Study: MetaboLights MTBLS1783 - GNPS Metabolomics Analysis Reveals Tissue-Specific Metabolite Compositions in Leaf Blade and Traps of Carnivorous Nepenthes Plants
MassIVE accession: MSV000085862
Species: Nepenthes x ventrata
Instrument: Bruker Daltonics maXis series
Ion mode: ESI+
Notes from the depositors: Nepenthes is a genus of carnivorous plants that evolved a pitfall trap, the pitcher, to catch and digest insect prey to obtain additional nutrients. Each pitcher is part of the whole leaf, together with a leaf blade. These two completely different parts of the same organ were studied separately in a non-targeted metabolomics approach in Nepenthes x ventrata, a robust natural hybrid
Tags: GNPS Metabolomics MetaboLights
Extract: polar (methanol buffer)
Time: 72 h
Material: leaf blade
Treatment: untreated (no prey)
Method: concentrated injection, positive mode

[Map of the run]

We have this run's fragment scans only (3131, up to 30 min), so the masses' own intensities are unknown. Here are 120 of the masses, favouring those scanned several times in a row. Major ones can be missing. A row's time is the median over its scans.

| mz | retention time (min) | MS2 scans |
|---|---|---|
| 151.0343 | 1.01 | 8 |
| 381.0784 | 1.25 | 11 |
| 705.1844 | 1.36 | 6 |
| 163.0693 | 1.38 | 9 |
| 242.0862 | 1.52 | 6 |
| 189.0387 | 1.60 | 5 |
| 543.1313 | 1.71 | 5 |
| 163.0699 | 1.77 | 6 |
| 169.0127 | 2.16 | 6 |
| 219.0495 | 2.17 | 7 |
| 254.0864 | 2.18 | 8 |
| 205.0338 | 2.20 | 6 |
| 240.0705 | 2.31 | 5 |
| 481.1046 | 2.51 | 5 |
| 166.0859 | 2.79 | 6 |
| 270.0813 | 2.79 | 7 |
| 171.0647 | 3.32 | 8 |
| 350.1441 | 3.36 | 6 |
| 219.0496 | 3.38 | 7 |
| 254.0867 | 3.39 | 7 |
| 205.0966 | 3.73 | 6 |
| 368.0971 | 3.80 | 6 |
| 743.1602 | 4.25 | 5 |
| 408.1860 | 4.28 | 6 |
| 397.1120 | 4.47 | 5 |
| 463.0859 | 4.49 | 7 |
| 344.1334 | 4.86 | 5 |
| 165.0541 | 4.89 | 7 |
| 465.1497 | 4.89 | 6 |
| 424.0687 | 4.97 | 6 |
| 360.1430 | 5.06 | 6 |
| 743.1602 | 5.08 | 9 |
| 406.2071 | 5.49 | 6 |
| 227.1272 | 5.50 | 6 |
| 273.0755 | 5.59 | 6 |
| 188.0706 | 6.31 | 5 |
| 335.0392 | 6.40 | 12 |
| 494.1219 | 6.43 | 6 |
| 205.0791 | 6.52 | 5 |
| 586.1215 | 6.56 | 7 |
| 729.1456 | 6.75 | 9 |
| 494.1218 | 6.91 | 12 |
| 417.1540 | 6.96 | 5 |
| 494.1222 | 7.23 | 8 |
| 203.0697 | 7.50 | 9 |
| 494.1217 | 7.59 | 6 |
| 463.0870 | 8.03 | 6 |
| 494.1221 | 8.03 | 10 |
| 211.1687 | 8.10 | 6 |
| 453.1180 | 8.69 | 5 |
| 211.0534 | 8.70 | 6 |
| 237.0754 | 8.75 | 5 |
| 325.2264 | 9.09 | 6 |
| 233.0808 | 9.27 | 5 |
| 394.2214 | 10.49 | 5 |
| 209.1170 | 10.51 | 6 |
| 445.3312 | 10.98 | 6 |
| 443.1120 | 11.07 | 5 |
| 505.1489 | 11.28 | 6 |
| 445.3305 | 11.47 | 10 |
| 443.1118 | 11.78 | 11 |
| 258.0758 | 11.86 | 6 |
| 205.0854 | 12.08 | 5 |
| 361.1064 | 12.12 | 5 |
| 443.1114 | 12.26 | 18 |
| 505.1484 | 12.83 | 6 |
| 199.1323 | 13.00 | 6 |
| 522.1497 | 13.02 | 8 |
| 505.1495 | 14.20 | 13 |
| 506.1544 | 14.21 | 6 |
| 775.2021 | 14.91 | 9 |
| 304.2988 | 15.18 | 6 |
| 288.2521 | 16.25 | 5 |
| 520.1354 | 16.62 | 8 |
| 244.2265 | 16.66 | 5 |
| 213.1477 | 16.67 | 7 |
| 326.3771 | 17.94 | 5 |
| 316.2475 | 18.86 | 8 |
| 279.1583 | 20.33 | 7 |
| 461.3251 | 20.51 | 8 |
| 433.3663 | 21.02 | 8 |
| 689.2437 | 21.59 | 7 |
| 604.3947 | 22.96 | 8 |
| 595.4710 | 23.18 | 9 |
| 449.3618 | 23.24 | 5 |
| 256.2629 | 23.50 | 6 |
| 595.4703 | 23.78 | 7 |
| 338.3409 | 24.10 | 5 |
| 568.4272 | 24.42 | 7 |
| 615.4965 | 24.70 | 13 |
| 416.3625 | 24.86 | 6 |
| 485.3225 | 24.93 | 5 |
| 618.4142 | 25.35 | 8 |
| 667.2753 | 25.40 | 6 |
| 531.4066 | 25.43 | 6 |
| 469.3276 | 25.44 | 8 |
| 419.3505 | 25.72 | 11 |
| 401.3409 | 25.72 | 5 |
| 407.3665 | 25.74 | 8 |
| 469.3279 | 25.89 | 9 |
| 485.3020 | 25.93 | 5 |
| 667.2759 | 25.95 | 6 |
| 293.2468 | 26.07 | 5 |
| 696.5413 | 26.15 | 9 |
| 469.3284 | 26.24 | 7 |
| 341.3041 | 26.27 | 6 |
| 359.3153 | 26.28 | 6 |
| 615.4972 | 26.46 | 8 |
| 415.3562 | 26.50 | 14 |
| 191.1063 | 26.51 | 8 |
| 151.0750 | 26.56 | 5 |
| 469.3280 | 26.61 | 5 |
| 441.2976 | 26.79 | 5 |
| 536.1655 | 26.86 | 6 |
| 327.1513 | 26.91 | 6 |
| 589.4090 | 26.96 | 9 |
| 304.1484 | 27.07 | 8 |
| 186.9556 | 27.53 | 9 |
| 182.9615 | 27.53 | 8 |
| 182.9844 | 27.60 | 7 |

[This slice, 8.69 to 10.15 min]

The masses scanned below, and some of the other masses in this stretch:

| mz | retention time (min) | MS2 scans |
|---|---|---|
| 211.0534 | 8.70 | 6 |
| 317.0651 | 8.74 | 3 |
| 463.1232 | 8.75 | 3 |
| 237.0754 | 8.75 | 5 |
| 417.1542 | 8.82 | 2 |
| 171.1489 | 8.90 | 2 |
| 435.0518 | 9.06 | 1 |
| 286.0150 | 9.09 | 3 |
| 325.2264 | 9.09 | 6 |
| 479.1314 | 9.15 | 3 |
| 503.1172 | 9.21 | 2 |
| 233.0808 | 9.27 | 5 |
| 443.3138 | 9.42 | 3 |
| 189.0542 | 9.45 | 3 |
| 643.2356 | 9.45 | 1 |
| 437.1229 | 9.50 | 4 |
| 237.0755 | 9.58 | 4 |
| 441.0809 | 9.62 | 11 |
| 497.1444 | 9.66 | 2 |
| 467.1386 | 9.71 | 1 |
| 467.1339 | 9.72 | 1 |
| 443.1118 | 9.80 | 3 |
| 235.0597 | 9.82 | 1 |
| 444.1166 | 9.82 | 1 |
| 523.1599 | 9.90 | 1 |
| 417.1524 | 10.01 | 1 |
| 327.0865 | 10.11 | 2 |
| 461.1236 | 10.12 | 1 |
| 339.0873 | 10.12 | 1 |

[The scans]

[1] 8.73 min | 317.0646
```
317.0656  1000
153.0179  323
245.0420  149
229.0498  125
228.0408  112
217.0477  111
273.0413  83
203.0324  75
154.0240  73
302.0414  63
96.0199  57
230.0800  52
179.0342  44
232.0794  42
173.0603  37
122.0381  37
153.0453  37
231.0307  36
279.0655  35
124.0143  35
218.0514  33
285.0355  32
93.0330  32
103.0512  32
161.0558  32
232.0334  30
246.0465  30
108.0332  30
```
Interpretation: Ion formula C16H13O7+; adduct and structure open. Estimated probability 1.00.
Assigned peaks: 93.0330 C6H5O+; 96.0199 C5H4O2+•; 124.0143 C6H4O3+•; 153.0179 C7H5O4+; 179.0342 C9H7O4+; 203.0324 C11H7O4+; 217.0477 C12H9O4+; 228.0408 C13H8O4+•; 229.0498 C13H9O4+; 302.0414 C15H10O7+•; 317.0656 C16H13O7+ precursor

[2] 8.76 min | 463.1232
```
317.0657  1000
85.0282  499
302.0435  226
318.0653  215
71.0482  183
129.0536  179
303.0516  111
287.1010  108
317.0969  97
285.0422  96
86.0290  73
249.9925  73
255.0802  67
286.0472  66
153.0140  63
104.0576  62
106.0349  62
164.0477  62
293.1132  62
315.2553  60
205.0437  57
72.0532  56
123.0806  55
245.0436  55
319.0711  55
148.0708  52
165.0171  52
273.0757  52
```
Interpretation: Ion formula C22H23O11+; adduct and structure open. Estimated probability 1.00.
Assigned peaks: 71.0482 C4H7O+; 85.0282 C4H5O2+; 123.0806 C8H11O+; 129.0536 C6H9O3+; 165.0171 C8H5O4+; 245.0436 C13H9O5+; 255.0802 C19H11O+; 273.0757 C15H13O5+; 317.0657 C16H13O7+

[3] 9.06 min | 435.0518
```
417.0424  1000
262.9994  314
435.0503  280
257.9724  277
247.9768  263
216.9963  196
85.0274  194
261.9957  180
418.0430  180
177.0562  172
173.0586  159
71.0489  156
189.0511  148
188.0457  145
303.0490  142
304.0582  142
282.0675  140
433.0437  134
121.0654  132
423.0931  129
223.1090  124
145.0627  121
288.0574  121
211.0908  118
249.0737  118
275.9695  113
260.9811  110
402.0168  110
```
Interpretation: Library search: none. Formula: undetermined. Neutral losses: H2O to 417.0424. Fragments with one fitting formula: 85.0274 C4H5O2+.

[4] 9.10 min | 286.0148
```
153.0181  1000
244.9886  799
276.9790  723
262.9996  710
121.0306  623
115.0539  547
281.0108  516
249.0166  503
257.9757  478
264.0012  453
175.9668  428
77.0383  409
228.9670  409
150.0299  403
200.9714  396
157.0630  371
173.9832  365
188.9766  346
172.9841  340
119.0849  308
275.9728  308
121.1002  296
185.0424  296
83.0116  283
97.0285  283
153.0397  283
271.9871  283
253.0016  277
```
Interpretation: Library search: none. Formula: undetermined. Fragments with one fitting formula: 97.0285 C5H5O2+, 83.0116 C4H3O2+, 77.0383 C6H5+.

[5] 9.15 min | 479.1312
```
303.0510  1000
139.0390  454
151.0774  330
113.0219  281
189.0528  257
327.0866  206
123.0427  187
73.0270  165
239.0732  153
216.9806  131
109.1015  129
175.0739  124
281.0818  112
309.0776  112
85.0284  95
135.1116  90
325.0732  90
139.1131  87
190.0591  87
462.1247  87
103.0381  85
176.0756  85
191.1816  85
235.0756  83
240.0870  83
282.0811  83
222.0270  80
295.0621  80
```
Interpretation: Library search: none. Formula: undetermined. Fragments with one fitting formula: 139.0390 C7H7O3+, 135.1116 C5H15N2O2+, 109.1015 C8H13+, 103.0381 C4H7O3+, 85.0284 C4H5O2+.

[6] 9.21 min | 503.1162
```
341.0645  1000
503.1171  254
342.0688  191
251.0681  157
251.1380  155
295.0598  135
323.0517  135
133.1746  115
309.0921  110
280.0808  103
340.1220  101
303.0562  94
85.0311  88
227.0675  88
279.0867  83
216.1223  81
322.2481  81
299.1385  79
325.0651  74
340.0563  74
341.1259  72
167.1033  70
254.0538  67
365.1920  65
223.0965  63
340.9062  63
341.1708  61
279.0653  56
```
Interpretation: Best ion formula, uncertain: C24H23O12+. A better scan would help confirm this. Estimated probability 0.74.
Assigned peaks: 223.0965 C12H15O4+; 251.0681 C16H11O3+; 279.0653 C17H11O4+; 279.0867 C14H15O6+; 295.0598 C17H11O5+; 303.0562 C8H15O12+; 341.0645 C18H13O7+; 503.1171 C24H23O12+ precursor
Possible structures for C24H22O12 [M+H]+ (probability): O=C(O)C1=CC2=C(OC3OC(CO)C(O)C(O)C3O)C(c3ccc(O)cc3)Oc3cc(O)cc(c32)O1, p=10%; Cc1cc2c(OC3OC(CO)C(O)C(O)C3O)c(-c3cc(O)c(O)c(O)c3)oc3cc(=O)cc(o1)c32, p=9%; none of these, p=81%

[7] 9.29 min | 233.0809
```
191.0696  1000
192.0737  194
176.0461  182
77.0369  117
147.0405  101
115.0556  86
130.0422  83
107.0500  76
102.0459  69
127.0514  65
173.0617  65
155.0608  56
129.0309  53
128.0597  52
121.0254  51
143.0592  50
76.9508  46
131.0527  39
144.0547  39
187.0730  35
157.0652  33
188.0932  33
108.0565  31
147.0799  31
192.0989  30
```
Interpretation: C13H13O4+; most likely C13H12O4 as [M+H]+. No structure assigned. A better scan would help confirm this. Estimated probability 0.89.
Assigned peaks: 176.0461 C10H8O3+•; 191.0696 C11H11O3+

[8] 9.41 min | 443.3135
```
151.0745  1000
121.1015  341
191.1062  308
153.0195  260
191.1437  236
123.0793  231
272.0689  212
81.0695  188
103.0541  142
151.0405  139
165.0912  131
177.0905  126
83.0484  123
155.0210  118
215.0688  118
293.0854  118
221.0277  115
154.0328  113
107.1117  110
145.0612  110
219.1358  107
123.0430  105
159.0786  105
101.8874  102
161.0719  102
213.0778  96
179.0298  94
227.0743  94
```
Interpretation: C28H43O4+; most likely C28H42O4 as [M+H]+. No structure assigned. Estimated probability 0.74.
Assigned peaks: 81.0695 C6H9+; 83.0484 C5H7O+; 103.0541 C8H7+; 121.1015 C9H13+; 123.0430 C7H7O2+; 123.0793 C8H11O+; 151.0745 C9H11O2+; 165.0912 C10H13O2+; 177.0905 C11H13O2+; 191.1062 C12H15O2+; 215.0688 C13H11O3+
Possible structures for C28H42O4 [M+H]+ (probability): CC(=CCCC1(C)CCc2c(C)c(O)cc(C)c2O1)CCC=C(C)CCCC(C)C(=O)O, p=14%; CC(C)=CC(O)C(O)C(C)=CCCC(C)=CCCC1(C)CCc2cc(O)c(C)c(C)c2O1, p=9%; none of these, p=77%

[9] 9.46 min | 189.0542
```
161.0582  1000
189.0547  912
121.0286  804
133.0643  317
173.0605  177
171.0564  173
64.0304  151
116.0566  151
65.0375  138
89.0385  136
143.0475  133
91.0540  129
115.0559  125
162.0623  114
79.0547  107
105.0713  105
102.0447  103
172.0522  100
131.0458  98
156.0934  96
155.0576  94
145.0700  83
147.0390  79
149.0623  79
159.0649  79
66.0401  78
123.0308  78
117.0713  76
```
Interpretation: Ion formula C11H9O3+; adduct and structure open. A better scan would help confirm this.

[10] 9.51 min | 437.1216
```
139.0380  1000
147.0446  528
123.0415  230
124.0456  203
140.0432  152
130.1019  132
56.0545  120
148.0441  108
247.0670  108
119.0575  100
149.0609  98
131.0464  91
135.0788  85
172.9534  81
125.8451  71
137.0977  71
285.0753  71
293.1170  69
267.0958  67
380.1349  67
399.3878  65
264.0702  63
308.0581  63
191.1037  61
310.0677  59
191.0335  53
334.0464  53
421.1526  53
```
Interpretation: C24H21O8+; most likely C24H20O8 as [M+H]+. No structure assigned. A better scan would help confirm this. Estimated probability 0.75.
Assigned peaks: 139.0380 C7H7O3+; 147.0446 C9H7O2+; 191.0335 C10H7O4+; 285.0753 C16H13O5+; 293.1170 C19H17O3+

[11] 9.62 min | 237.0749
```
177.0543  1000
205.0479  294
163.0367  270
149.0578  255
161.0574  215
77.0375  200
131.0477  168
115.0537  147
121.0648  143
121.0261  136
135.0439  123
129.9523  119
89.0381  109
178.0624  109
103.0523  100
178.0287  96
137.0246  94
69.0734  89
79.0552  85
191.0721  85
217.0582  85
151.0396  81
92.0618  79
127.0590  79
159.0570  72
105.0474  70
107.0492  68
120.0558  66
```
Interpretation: Ion formula C12H13O5+; adduct and structure open. A better scan would help confirm this. Estimated probability 0.96.
Assigned peaks: 77.0375 C6H5+; 89.0381 C7H5+; 107.0492 C7H7O+; 115.0537 C9H7+; 121.0648 C8H9O+; 135.0439 C8H7O2+; 177.0543 C10H9O3+; 178.0624 C10H10O3+•; 205.0479 C11H9O4+

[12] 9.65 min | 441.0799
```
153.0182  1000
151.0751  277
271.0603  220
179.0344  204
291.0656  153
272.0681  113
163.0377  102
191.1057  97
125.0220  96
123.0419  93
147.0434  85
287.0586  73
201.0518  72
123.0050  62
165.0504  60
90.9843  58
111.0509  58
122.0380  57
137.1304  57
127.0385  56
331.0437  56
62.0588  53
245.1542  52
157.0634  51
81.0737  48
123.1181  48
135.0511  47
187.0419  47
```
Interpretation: Best ion formula, uncertain: C22H17O10+. Estimated probability 0.87. Likely class: Flavonoids.
Assigned peaks: 125.0220 C6H5O3+; 127.0385 C6H7O3+; 147.0434 C9H7O2+; 153.0182 C7H5O4+; 157.0634 C11H9O+; 163.0377 C9H7O3+; 271.0603 C15H11O5+; 272.0681 C15H12O5+•; 291.0656 C18H11O4+; 331.0437 C16H11O8+

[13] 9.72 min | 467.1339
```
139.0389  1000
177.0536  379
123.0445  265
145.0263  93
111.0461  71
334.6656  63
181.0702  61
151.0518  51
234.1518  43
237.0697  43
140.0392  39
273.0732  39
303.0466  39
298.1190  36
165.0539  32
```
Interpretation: [M+H]+ of C25H22O9, probably COc1cc(C=CC(=O)OC2Cc3c(O)cc(O)cc3OC2c2ccc(O)c(O)c2)ccc1O. Estimated probability 0.73.
Assigned peaks: 123.0445 C7H7O2+; 139.0389 C7H7O3+; 177.0536 C10H9O3+ feruloyl acylium; 181.0702 C6H13O6+
Possible structures for C25H22O9 [M+H]+ (probability): COc1cc(C=CC(=O)OC2Cc3c(O)cc(O)cc3OC2c2ccc(O)c(O)c2)ccc1O, p=73%; none of these, p=27%

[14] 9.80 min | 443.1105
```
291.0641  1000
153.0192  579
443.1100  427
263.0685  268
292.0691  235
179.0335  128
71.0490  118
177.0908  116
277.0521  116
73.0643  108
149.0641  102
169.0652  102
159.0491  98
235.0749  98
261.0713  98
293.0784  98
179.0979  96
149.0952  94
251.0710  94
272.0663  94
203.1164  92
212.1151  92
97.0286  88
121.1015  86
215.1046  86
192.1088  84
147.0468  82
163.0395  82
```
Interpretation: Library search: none. Formula: undetermined. Fragments with one fitting formula: 121.1015 C9H13+, 97.0286 C5H5O2+, 71.0490 C4H7O+.

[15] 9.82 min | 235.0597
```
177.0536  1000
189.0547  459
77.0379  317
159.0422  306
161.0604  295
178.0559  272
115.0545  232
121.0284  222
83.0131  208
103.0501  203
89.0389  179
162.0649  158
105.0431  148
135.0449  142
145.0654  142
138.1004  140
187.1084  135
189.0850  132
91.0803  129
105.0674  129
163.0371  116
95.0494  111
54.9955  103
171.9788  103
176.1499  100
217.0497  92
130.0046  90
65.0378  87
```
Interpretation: Ion formula C12H11O5+; adduct and structure open.

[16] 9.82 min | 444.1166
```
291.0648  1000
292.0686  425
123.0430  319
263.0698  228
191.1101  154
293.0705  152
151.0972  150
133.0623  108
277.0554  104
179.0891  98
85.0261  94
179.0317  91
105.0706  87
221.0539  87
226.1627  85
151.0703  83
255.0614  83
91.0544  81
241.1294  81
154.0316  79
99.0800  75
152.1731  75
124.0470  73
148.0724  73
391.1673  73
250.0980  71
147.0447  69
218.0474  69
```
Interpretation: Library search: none. Formula: undetermined. Fragments with one fitting formula: 91.0544 C7H7+.

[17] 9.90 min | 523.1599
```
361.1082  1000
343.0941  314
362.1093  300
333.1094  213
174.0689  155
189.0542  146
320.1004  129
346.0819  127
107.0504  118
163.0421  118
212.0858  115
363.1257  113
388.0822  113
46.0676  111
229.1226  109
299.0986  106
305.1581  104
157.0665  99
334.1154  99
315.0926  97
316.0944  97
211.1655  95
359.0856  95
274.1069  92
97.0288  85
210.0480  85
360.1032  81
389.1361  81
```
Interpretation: Best ion formula, uncertain: C28H27O10+. A better scan would help confirm this.

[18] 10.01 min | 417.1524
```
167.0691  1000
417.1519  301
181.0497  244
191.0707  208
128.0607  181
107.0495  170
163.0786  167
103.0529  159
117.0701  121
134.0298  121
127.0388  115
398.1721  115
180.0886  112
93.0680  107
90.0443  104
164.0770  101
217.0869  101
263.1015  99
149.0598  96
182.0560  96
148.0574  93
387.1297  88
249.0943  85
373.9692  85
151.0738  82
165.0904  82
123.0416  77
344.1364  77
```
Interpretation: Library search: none. Formula: undetermined. Fragments with one fitting formula: 127.0388 C6H7O3+, 117.0701 C9H9+, 107.0495 C7H7O+.

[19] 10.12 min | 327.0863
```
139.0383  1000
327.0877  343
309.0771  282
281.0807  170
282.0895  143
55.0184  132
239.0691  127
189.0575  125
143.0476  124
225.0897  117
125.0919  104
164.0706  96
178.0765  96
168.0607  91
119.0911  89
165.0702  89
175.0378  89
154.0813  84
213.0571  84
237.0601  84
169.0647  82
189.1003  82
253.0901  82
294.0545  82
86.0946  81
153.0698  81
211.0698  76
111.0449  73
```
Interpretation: Best ion formula, uncertain: C18H15O6+. Estimated probability 0.87.
Assigned peaks: 55.0184 C3H3O+; 139.0383 C7H7O3+; 153.0698 C12H9+; 165.0702 C13H9+; 169.0647 C12H9O+; 175.0378 C10H7O3+; 225.0897 C15H13O2+; 239.0691 C15H11O3+; 281.0807 C17H13O4+; 327.0877 C18H15O6+ precursor

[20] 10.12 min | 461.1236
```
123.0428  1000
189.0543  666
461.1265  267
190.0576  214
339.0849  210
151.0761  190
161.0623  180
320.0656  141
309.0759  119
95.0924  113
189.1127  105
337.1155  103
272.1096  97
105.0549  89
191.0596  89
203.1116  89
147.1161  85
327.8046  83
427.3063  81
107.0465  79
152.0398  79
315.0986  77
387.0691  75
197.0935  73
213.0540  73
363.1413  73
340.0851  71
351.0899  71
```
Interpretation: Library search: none. Formula: undetermined. Fragments with one fitting formula: 147.1161 C11H15+, 105.0549 C4H9O3+.

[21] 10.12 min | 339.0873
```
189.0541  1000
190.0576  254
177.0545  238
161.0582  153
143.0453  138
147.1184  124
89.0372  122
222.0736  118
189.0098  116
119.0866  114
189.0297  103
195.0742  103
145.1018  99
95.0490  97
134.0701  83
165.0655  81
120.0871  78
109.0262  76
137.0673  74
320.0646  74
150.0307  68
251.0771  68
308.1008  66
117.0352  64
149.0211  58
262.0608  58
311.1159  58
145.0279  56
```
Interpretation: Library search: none. Formula: undetermined. Fragments with one fitting formula: 134.0701 C7H8N3+, 95.0490 C6H7O+.

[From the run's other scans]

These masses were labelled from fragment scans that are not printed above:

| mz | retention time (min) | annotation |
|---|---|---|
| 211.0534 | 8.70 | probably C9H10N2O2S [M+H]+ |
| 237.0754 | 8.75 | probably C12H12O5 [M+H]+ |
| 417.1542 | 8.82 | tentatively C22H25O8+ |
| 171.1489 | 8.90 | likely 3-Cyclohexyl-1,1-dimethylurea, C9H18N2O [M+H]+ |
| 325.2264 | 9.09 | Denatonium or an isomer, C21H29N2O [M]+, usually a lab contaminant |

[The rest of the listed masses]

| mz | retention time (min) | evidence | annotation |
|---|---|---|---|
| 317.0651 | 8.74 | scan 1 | C16H13O7+ |
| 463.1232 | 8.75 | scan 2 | C22H23O11+ |
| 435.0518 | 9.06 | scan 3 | no label |
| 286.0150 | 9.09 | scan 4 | no label |
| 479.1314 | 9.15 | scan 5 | no label |
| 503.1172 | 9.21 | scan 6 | tentatively C24H23O12+ |
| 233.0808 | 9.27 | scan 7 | probably C13H12O4 [M+H]+ |
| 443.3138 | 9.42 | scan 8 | probably C28H42O4 [M+H]+ |
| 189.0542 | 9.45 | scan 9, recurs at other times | probably C11H9O3+ (perhaps background, or a peak's tail) |
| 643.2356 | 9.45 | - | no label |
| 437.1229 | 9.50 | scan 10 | probably C24H20O8 [M+H]+ |
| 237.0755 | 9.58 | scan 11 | probably C12H13O5+ |
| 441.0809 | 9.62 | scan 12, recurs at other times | tentatively C22H17O10+ (perhaps background, or a peak's tail) |
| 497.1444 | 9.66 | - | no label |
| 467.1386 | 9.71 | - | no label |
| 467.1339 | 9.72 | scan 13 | likely COc1cc(C=CC(=O)OC2Cc3c(O)cc(O)cc3OC2c2ccc(O)c(O)c2)ccc1O, C25H22O9 [M+H]+ |
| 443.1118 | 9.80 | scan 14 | no label |
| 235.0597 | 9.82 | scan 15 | probably C12H11O5+ |
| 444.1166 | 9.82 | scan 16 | no label |
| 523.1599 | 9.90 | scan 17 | tentatively C28H27O10+ |
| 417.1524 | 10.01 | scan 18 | no label |
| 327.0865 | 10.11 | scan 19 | tentatively C18H15O6+ |
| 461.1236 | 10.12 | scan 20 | no label |
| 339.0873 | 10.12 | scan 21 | no label |